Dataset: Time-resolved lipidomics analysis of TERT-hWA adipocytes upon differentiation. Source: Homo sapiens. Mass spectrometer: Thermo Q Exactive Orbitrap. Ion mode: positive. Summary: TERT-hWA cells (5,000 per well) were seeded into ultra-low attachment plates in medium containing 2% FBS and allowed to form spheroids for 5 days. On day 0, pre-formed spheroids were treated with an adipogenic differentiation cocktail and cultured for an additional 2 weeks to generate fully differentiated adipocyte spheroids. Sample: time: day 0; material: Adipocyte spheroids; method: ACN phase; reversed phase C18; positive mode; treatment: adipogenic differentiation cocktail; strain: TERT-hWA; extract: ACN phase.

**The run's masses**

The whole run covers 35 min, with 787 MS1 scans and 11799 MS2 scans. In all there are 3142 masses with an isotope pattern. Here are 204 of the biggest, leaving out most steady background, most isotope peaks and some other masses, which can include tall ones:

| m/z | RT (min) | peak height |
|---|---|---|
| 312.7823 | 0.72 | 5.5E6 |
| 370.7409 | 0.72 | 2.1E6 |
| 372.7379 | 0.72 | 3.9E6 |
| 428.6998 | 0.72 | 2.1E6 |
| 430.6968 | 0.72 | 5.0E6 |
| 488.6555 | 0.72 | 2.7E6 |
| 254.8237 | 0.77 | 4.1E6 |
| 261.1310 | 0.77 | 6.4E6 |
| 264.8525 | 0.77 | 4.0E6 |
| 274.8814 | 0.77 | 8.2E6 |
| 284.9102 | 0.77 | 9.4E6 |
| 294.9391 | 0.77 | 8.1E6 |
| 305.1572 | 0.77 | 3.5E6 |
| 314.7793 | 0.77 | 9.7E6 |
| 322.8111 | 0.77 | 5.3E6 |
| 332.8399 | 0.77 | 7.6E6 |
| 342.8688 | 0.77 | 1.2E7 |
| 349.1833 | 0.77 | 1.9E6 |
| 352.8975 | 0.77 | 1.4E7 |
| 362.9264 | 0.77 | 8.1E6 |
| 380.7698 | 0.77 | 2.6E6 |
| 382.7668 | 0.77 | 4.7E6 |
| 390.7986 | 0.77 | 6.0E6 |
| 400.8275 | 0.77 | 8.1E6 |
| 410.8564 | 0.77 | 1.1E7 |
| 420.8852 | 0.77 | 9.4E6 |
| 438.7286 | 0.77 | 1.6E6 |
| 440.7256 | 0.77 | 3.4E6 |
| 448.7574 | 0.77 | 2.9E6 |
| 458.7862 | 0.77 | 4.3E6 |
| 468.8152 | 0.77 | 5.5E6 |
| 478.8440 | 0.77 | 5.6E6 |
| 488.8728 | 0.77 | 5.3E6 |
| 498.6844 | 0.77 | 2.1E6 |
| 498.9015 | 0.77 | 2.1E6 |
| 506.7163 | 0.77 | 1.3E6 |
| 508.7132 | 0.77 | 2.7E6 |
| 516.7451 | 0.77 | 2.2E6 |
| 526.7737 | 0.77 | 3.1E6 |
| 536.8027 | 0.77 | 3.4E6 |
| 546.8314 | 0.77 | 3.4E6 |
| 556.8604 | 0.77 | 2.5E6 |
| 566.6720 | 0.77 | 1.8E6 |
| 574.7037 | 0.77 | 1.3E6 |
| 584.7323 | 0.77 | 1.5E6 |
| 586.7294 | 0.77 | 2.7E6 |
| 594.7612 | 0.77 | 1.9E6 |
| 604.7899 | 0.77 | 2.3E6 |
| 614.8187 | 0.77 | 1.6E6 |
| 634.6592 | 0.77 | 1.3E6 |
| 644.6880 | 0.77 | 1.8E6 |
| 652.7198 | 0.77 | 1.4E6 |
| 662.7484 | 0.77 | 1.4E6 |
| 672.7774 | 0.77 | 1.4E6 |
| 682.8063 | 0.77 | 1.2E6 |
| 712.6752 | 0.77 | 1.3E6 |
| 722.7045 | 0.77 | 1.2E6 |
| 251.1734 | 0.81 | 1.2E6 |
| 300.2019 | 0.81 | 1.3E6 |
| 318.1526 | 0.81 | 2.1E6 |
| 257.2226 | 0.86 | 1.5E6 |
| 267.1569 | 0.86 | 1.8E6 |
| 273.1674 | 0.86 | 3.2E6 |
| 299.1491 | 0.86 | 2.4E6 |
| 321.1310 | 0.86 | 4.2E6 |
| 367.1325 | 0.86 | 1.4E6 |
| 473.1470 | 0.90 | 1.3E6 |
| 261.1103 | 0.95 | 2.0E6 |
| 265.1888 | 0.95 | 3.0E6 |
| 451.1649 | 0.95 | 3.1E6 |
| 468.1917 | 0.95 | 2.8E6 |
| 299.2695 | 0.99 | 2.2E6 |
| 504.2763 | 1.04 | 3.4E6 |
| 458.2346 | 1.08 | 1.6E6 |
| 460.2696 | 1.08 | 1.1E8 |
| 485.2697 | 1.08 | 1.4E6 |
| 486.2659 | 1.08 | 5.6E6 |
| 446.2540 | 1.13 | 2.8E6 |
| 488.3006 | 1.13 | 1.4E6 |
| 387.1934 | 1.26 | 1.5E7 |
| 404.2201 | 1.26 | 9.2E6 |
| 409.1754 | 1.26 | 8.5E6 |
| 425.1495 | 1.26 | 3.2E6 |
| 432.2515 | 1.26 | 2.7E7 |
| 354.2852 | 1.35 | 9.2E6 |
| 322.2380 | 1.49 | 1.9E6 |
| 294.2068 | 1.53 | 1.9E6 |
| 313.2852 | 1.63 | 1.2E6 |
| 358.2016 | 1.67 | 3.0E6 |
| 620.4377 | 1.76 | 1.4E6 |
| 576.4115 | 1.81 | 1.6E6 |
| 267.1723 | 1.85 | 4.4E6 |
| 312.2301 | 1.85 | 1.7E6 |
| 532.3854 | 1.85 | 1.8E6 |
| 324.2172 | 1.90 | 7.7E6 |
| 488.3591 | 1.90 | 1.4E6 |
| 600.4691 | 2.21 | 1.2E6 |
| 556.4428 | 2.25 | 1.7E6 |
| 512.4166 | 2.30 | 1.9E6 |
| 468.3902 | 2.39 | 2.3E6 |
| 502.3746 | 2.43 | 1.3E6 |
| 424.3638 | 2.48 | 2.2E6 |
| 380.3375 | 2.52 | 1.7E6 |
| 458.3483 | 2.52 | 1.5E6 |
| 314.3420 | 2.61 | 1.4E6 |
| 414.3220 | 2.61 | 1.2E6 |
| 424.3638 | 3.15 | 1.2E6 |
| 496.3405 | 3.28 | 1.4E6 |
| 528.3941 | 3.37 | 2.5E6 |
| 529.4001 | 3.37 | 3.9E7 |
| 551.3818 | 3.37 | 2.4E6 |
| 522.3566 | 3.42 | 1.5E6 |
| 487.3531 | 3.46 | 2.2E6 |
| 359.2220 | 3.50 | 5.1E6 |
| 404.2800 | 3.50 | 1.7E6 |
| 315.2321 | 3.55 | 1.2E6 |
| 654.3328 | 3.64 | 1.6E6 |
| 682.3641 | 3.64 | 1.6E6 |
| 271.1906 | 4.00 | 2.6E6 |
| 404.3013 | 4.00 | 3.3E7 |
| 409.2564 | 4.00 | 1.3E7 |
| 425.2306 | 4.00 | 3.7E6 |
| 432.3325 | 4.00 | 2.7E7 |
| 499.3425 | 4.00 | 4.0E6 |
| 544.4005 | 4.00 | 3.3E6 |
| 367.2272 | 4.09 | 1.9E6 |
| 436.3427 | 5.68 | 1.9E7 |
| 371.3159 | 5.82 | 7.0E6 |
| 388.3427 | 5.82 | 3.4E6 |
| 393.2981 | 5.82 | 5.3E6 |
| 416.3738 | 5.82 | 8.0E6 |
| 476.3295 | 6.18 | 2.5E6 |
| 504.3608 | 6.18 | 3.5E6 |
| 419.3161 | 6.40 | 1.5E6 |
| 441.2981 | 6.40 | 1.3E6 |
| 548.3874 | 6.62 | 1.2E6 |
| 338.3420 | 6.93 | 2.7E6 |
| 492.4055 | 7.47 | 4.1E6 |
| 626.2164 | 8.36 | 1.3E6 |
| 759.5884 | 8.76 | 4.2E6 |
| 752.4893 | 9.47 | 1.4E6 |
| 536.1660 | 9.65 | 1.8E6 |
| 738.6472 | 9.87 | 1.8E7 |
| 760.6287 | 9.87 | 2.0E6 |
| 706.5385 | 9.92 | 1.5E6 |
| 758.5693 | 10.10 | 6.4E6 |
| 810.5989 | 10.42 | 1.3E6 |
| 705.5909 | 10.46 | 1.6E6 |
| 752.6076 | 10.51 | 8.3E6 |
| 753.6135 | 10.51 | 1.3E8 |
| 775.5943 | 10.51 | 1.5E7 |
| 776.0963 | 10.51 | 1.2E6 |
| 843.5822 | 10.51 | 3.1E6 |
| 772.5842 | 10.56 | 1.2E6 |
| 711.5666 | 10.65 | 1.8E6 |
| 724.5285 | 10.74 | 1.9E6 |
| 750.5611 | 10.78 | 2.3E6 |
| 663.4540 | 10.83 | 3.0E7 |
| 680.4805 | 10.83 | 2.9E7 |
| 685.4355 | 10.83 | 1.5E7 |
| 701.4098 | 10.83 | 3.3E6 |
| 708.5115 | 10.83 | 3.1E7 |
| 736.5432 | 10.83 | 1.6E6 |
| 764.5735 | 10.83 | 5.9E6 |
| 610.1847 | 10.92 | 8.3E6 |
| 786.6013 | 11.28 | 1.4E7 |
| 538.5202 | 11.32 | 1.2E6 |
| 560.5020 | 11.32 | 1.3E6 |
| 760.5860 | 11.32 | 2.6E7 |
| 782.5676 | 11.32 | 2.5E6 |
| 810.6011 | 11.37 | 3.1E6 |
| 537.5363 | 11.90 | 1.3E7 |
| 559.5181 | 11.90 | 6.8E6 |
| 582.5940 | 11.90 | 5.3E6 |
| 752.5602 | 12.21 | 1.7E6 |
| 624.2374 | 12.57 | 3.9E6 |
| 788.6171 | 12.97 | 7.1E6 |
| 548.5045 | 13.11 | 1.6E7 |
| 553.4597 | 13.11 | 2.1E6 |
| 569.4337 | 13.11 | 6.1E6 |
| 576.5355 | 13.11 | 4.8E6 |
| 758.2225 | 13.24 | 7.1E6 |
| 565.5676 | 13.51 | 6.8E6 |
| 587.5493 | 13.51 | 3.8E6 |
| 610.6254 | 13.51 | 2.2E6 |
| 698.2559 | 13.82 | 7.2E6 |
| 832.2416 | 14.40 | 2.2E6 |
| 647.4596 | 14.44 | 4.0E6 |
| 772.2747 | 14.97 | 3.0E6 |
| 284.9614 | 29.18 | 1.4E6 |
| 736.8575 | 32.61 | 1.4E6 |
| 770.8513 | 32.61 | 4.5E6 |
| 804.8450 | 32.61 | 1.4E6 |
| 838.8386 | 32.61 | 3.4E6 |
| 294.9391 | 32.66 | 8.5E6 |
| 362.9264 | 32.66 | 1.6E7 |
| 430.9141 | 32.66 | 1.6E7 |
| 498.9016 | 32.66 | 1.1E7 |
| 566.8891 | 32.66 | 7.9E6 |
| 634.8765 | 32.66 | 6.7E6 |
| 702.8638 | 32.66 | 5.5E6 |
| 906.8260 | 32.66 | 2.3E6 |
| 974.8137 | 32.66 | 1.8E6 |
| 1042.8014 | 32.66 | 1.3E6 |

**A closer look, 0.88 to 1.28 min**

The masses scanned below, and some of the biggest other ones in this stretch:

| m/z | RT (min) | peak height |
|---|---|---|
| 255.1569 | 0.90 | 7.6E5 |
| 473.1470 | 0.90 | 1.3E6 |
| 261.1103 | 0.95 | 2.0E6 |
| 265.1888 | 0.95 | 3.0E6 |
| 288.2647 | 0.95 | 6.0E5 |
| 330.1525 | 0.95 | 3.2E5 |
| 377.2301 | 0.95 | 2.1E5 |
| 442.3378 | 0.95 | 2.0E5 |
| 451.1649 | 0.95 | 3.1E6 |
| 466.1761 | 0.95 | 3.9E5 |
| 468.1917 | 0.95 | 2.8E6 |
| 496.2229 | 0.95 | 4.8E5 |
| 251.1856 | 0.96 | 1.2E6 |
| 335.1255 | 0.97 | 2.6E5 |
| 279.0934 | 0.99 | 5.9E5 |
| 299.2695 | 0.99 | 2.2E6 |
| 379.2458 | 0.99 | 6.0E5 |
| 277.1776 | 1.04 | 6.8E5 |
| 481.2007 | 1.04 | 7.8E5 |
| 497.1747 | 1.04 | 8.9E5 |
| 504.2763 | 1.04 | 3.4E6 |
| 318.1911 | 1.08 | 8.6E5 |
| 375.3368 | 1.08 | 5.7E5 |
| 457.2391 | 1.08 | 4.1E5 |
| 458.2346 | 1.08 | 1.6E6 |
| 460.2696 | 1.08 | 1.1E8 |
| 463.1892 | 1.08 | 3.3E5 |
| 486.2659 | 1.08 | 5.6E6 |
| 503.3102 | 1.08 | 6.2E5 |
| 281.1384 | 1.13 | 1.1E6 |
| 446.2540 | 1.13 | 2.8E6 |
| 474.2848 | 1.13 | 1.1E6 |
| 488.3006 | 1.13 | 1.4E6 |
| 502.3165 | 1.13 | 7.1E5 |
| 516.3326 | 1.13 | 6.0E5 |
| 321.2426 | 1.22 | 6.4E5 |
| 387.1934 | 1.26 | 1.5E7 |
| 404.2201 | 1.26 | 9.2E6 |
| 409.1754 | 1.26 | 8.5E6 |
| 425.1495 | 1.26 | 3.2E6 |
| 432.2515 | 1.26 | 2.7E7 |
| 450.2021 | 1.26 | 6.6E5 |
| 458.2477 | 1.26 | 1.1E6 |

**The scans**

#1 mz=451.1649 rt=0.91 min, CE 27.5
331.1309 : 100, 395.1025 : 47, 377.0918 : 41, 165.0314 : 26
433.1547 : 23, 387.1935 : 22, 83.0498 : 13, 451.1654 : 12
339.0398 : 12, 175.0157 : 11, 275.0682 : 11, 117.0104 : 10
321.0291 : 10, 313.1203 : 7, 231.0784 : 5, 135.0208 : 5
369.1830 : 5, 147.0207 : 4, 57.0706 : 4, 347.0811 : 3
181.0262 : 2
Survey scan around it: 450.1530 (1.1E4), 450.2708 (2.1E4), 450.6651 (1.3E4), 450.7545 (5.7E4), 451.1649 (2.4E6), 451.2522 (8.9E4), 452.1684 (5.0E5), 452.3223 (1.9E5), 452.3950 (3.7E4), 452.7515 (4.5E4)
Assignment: Ranked ion formulas (unconfirmed): C19H33O8P2+ 0.89. If right, neutral C19H32O8P2, [M+H]+. Precursor loses H2O to 433.1547, C4H8 to 395.1025. Low-mass fragments fit 83.0498 C5H7O+.

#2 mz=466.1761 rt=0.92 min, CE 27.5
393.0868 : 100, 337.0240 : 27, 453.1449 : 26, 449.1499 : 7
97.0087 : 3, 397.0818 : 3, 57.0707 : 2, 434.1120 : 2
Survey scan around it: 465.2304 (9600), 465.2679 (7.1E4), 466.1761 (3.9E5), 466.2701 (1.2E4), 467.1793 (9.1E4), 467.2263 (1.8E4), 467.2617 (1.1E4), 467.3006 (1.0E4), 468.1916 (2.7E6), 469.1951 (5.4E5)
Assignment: Not annotated.

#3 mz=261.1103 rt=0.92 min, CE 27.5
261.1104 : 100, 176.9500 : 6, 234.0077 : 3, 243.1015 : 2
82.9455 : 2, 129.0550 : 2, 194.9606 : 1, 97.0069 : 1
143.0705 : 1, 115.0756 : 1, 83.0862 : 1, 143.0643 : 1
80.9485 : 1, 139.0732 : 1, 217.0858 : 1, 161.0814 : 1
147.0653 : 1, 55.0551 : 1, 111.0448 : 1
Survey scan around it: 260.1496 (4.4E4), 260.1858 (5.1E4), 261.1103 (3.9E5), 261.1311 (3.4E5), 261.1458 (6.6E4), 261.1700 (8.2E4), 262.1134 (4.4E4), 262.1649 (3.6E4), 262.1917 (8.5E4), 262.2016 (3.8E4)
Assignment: Low-mass fragments fit 161.0814 C7H13O4+, 143.0705 C7H11O3+, 129.0550 C6H9O3+, 115.0756 C6H11O2+, 83.0862 C6H11+. The spectrum may be mixed.

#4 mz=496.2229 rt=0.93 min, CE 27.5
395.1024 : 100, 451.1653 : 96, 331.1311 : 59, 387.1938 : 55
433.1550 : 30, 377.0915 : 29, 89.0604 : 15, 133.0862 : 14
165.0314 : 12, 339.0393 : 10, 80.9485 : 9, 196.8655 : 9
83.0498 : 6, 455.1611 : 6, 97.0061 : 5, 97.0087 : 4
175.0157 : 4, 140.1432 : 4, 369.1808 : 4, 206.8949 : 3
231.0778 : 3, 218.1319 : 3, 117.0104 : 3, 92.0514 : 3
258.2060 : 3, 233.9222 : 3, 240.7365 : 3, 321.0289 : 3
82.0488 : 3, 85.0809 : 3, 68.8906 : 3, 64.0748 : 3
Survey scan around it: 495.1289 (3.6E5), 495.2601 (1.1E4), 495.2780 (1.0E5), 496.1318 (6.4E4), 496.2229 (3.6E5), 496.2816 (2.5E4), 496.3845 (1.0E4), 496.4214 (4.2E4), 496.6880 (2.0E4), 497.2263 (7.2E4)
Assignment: Precursor loses C2H7N to 451.1653. Low-mass fragments fit 133.0862 C6H13O3+, 89.0604 C4H9O2+, 83.0498 C5H7O+.

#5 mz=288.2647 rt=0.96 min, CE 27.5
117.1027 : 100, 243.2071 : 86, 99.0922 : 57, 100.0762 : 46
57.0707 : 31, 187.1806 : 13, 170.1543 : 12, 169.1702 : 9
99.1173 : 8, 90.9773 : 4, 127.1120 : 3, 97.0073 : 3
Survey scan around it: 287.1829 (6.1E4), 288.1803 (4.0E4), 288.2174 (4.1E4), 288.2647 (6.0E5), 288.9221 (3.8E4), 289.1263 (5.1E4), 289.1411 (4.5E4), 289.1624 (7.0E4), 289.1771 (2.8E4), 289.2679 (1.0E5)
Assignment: Ranked ion formulas (unconfirmed): C15H34N3O2+ 0.65. If right, neutral C15H33N3O2, [M+H]+. Assuming C15H34N3O2+: fragment formulas: 243.2071 C13H27N2O2+, 117.1027 C5H13N2O+, 100.0762 C5H10NO+, 99.0922 C5H11N2+. Precursor loses C2H7N to 243.2071.

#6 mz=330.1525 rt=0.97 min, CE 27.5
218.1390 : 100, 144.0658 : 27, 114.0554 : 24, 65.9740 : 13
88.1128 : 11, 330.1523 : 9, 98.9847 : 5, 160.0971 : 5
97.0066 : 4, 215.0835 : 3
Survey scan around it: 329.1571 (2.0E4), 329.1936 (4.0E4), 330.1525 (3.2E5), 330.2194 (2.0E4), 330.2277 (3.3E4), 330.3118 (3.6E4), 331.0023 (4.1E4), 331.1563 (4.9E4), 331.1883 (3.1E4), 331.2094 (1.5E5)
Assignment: C13H25NNaO7+; most likely C13H25NO7 as [M+Na]+. No structure assigned. Another ion of the same compound would help confirm this. Confidence 0.74.

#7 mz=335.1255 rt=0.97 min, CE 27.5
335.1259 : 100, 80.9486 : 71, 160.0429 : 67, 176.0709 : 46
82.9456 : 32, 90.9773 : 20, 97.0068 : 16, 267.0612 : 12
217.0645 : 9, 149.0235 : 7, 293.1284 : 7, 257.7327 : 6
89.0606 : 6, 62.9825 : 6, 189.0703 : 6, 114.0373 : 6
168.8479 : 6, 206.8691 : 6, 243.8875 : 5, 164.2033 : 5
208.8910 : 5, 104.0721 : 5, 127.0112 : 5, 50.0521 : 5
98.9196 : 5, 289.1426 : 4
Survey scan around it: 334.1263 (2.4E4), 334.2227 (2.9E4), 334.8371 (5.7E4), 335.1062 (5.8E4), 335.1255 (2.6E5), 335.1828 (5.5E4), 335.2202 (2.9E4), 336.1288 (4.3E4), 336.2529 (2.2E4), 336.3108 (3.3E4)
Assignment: Composition C19H20NaO4+; not identified further. Another ion of the same compound would help confirm this. Some main peaks are unassigned, so the spectrum may be mixed.

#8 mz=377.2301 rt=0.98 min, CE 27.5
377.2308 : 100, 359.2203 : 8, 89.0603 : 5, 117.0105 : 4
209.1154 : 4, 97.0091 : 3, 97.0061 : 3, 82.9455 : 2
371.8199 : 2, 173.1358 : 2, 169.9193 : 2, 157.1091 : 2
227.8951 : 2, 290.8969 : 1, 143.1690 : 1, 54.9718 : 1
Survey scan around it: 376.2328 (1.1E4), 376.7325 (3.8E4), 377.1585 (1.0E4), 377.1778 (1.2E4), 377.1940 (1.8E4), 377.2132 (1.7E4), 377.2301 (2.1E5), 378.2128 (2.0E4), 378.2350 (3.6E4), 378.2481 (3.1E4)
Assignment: Assigned ions: 359.2203 C20H32NaO4+, 209.1154 C10H18NaO3+. Best ion formula, uncertain: C20H34NaO5+.

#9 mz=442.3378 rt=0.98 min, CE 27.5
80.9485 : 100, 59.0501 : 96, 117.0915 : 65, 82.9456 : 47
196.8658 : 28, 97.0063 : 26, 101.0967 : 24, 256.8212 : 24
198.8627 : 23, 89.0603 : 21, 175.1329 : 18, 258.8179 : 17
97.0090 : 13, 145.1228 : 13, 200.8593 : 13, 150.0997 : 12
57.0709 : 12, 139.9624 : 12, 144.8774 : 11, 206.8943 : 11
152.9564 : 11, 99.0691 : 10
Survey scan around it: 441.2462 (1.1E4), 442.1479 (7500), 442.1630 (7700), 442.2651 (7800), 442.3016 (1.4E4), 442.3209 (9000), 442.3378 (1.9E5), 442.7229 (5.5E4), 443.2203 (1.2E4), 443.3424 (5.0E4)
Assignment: Assigned ions: 175.1329 C9H19O3+, 145.1228 C8H17O2+, 117.0915 C6H13O2+, 101.0967 C6H13O+, 89.0603 C4H9O2+, 59.0501 C3H7O+. Best ion formula, uncertain: C21H48NO8+. Some main peaks are unassigned, so the spectrum may be mixed.

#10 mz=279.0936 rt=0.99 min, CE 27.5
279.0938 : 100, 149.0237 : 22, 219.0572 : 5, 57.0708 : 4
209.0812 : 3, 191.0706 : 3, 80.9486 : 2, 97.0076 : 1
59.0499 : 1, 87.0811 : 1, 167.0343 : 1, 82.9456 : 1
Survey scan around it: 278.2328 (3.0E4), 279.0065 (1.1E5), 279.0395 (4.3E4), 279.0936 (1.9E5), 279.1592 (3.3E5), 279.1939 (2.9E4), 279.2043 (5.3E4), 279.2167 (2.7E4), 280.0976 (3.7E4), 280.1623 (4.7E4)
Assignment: Composition C18H16OP+; not identified further. This scan alone may not settle the call. The spectrum may be mixed.

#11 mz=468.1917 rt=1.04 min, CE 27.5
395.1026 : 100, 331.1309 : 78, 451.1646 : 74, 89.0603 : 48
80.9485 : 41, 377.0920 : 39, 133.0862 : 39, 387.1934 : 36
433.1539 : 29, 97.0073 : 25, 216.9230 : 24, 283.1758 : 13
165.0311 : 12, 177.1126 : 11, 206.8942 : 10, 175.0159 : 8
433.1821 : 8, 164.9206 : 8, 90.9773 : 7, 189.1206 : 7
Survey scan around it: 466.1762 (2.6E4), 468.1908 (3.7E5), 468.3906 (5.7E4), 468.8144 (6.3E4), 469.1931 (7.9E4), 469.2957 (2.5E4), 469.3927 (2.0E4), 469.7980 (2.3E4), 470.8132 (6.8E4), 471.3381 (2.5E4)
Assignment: Precursor loses NH3 to 451.1646. Low-mass fragments fit 133.0862 C6H13O3+, 89.0603 C4H9O2+.

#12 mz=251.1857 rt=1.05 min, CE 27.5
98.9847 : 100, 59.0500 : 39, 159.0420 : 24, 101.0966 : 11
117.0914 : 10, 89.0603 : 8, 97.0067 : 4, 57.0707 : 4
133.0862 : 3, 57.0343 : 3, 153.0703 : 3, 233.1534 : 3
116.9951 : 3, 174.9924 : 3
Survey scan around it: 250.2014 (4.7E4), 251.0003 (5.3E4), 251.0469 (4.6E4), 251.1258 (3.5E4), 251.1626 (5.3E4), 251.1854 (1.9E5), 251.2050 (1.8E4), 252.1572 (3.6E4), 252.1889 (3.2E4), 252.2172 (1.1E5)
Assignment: Peaks explained: 117.0914 C6H13O2+, 101.0966 C6H13O+, 59.0500 C3H7O+. C12H27O5+; most likely C12H26O5 as [M+H]+. No structure assigned. Some main peaks are unassigned, so the spectrum may be mixed. The spectrum may be mixed.

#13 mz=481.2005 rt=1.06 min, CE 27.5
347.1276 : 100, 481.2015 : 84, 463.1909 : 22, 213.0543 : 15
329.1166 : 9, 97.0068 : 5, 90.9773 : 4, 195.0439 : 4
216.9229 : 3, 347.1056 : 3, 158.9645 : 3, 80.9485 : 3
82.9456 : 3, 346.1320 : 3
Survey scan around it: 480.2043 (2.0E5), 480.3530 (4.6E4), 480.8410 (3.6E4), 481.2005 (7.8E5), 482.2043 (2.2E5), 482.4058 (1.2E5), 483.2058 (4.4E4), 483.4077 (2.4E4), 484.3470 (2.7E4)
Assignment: Ranked ion formulas (unconfirmed): C23H33N2O7S+ 0.40. Precursor loses H2O to 463.1909.

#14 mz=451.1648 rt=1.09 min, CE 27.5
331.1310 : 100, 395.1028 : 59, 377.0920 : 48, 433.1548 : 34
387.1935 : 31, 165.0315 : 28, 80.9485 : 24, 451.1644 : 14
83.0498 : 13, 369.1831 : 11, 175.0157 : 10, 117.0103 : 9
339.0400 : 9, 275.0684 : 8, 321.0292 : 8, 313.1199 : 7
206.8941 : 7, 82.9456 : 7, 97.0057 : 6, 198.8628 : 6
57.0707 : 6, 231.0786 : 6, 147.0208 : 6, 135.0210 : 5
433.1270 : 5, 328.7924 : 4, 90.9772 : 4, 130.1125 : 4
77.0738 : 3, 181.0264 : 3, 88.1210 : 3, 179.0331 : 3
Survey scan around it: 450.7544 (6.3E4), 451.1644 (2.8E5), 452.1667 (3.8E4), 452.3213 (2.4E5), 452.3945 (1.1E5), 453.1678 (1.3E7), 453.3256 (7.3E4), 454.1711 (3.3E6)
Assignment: Ranked ion formulas (unconfirmed): C19H33O8P2+ 0.82. If right, neutral C19H32O8P2, [M+H]+. Assuming C19H33O8P2+: assigned product ions: 433.1548 C19H31O7P2+, 395.1028 C15H25O8P2+, 377.0920 C15H23O7P2+. Precursor loses H2O to 433.1548, C4H8 to 395.1028.

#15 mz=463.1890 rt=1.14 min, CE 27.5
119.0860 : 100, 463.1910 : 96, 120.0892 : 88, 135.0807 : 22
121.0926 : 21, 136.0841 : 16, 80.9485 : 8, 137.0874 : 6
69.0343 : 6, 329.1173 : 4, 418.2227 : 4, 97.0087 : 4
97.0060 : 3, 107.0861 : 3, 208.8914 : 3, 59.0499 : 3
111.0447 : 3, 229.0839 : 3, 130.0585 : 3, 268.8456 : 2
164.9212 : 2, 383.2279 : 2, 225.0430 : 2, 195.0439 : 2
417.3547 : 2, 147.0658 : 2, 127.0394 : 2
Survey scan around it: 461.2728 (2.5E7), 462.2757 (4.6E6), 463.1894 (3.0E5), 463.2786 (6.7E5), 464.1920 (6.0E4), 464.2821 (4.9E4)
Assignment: Low-mass fragments fit 135.0807 C9H11O+, 119.0860 C9H11+. The spectrum may be mixed.

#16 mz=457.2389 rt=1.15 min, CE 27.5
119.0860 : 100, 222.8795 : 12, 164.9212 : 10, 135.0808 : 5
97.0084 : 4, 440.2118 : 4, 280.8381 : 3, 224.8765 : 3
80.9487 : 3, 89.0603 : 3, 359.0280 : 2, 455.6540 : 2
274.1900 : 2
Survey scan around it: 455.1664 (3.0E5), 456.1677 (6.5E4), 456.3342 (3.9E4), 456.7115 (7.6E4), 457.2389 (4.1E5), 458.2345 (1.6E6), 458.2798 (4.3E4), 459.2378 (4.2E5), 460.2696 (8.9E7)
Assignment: Low-mass fragments fit 135.0808 C9H11O+, 119.0860 C9H11+.

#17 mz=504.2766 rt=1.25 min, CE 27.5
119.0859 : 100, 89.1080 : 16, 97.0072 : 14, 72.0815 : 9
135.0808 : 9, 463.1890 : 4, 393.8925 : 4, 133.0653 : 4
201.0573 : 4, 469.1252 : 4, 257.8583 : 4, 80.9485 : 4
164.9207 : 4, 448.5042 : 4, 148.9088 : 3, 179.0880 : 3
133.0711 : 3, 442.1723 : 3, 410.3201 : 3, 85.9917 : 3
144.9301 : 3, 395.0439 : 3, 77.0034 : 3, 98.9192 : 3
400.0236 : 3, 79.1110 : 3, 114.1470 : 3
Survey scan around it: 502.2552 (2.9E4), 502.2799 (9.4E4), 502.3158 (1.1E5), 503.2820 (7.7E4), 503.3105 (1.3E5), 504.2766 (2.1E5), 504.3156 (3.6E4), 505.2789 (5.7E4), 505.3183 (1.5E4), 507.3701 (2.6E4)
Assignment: Low-mass fragments fit 135.0808 C9H11O+, 119.0859 C9H11+, 89.1080 C4H13N2+.

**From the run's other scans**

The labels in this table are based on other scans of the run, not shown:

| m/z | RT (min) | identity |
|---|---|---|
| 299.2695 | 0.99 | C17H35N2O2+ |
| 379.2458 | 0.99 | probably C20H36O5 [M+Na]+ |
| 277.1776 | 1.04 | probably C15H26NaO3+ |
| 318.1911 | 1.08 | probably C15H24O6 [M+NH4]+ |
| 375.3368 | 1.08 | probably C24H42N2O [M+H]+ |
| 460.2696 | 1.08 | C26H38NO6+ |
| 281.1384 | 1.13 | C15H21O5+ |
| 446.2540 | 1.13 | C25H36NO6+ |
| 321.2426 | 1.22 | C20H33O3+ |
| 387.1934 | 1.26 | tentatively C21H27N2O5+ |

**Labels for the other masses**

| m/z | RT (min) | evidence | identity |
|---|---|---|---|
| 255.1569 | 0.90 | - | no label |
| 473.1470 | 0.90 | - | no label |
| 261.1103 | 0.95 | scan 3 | no label |
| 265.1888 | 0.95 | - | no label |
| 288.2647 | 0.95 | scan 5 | no label |
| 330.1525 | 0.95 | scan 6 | probably C13H25NO7 [M+Na]+ |
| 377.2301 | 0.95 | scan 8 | tentatively C20H34NaO5+ |
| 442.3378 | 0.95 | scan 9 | tentatively C21H48NO8+ (the spectrum may be mixed) |
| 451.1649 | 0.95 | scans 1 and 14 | no label |
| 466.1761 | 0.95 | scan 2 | no label |
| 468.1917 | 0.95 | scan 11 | no label |
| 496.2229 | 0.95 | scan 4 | no label |
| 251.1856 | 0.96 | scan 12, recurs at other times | probably C12H26O5 [M+H]+ (the spectrum may be mixed) (perhaps background, or a peak's tail) |
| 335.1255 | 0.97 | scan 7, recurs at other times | probably C19H20NaO4+ (the spectrum may be mixed) (perhaps background, or a peak's tail) |
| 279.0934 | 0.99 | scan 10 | probably C18H16OP+ (the spectrum may be mixed) |
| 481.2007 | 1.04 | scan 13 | no label |
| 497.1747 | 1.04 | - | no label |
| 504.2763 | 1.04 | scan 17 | no label |
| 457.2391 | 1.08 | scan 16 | no label |
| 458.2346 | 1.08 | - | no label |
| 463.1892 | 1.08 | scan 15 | no label |
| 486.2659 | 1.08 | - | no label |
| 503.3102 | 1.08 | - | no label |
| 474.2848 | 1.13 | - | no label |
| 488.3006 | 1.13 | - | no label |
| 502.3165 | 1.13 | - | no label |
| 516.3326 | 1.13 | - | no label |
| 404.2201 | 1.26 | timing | probably [M+NH4]+ of the molecule that gives 387.1934 (tentatively C21H26N2O5) |
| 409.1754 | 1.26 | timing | probably [M+Na]+ of the molecule that gives 387.1934 (tentatively C21H26N2O5) |
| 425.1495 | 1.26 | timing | probably [M+K]+ of the molecule that gives 387.1934 (tentatively C21H26N2O5) |
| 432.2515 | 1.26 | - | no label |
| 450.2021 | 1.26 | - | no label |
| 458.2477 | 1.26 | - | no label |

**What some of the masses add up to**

- At 1.26 min, 4 masses probably come from one molecule, C21H26N2O5: 387.1934 [M+H]+, 409.1754 [M+Na]+, 404.2201 [M+NH4]+ and 425.1495 [M+K]+.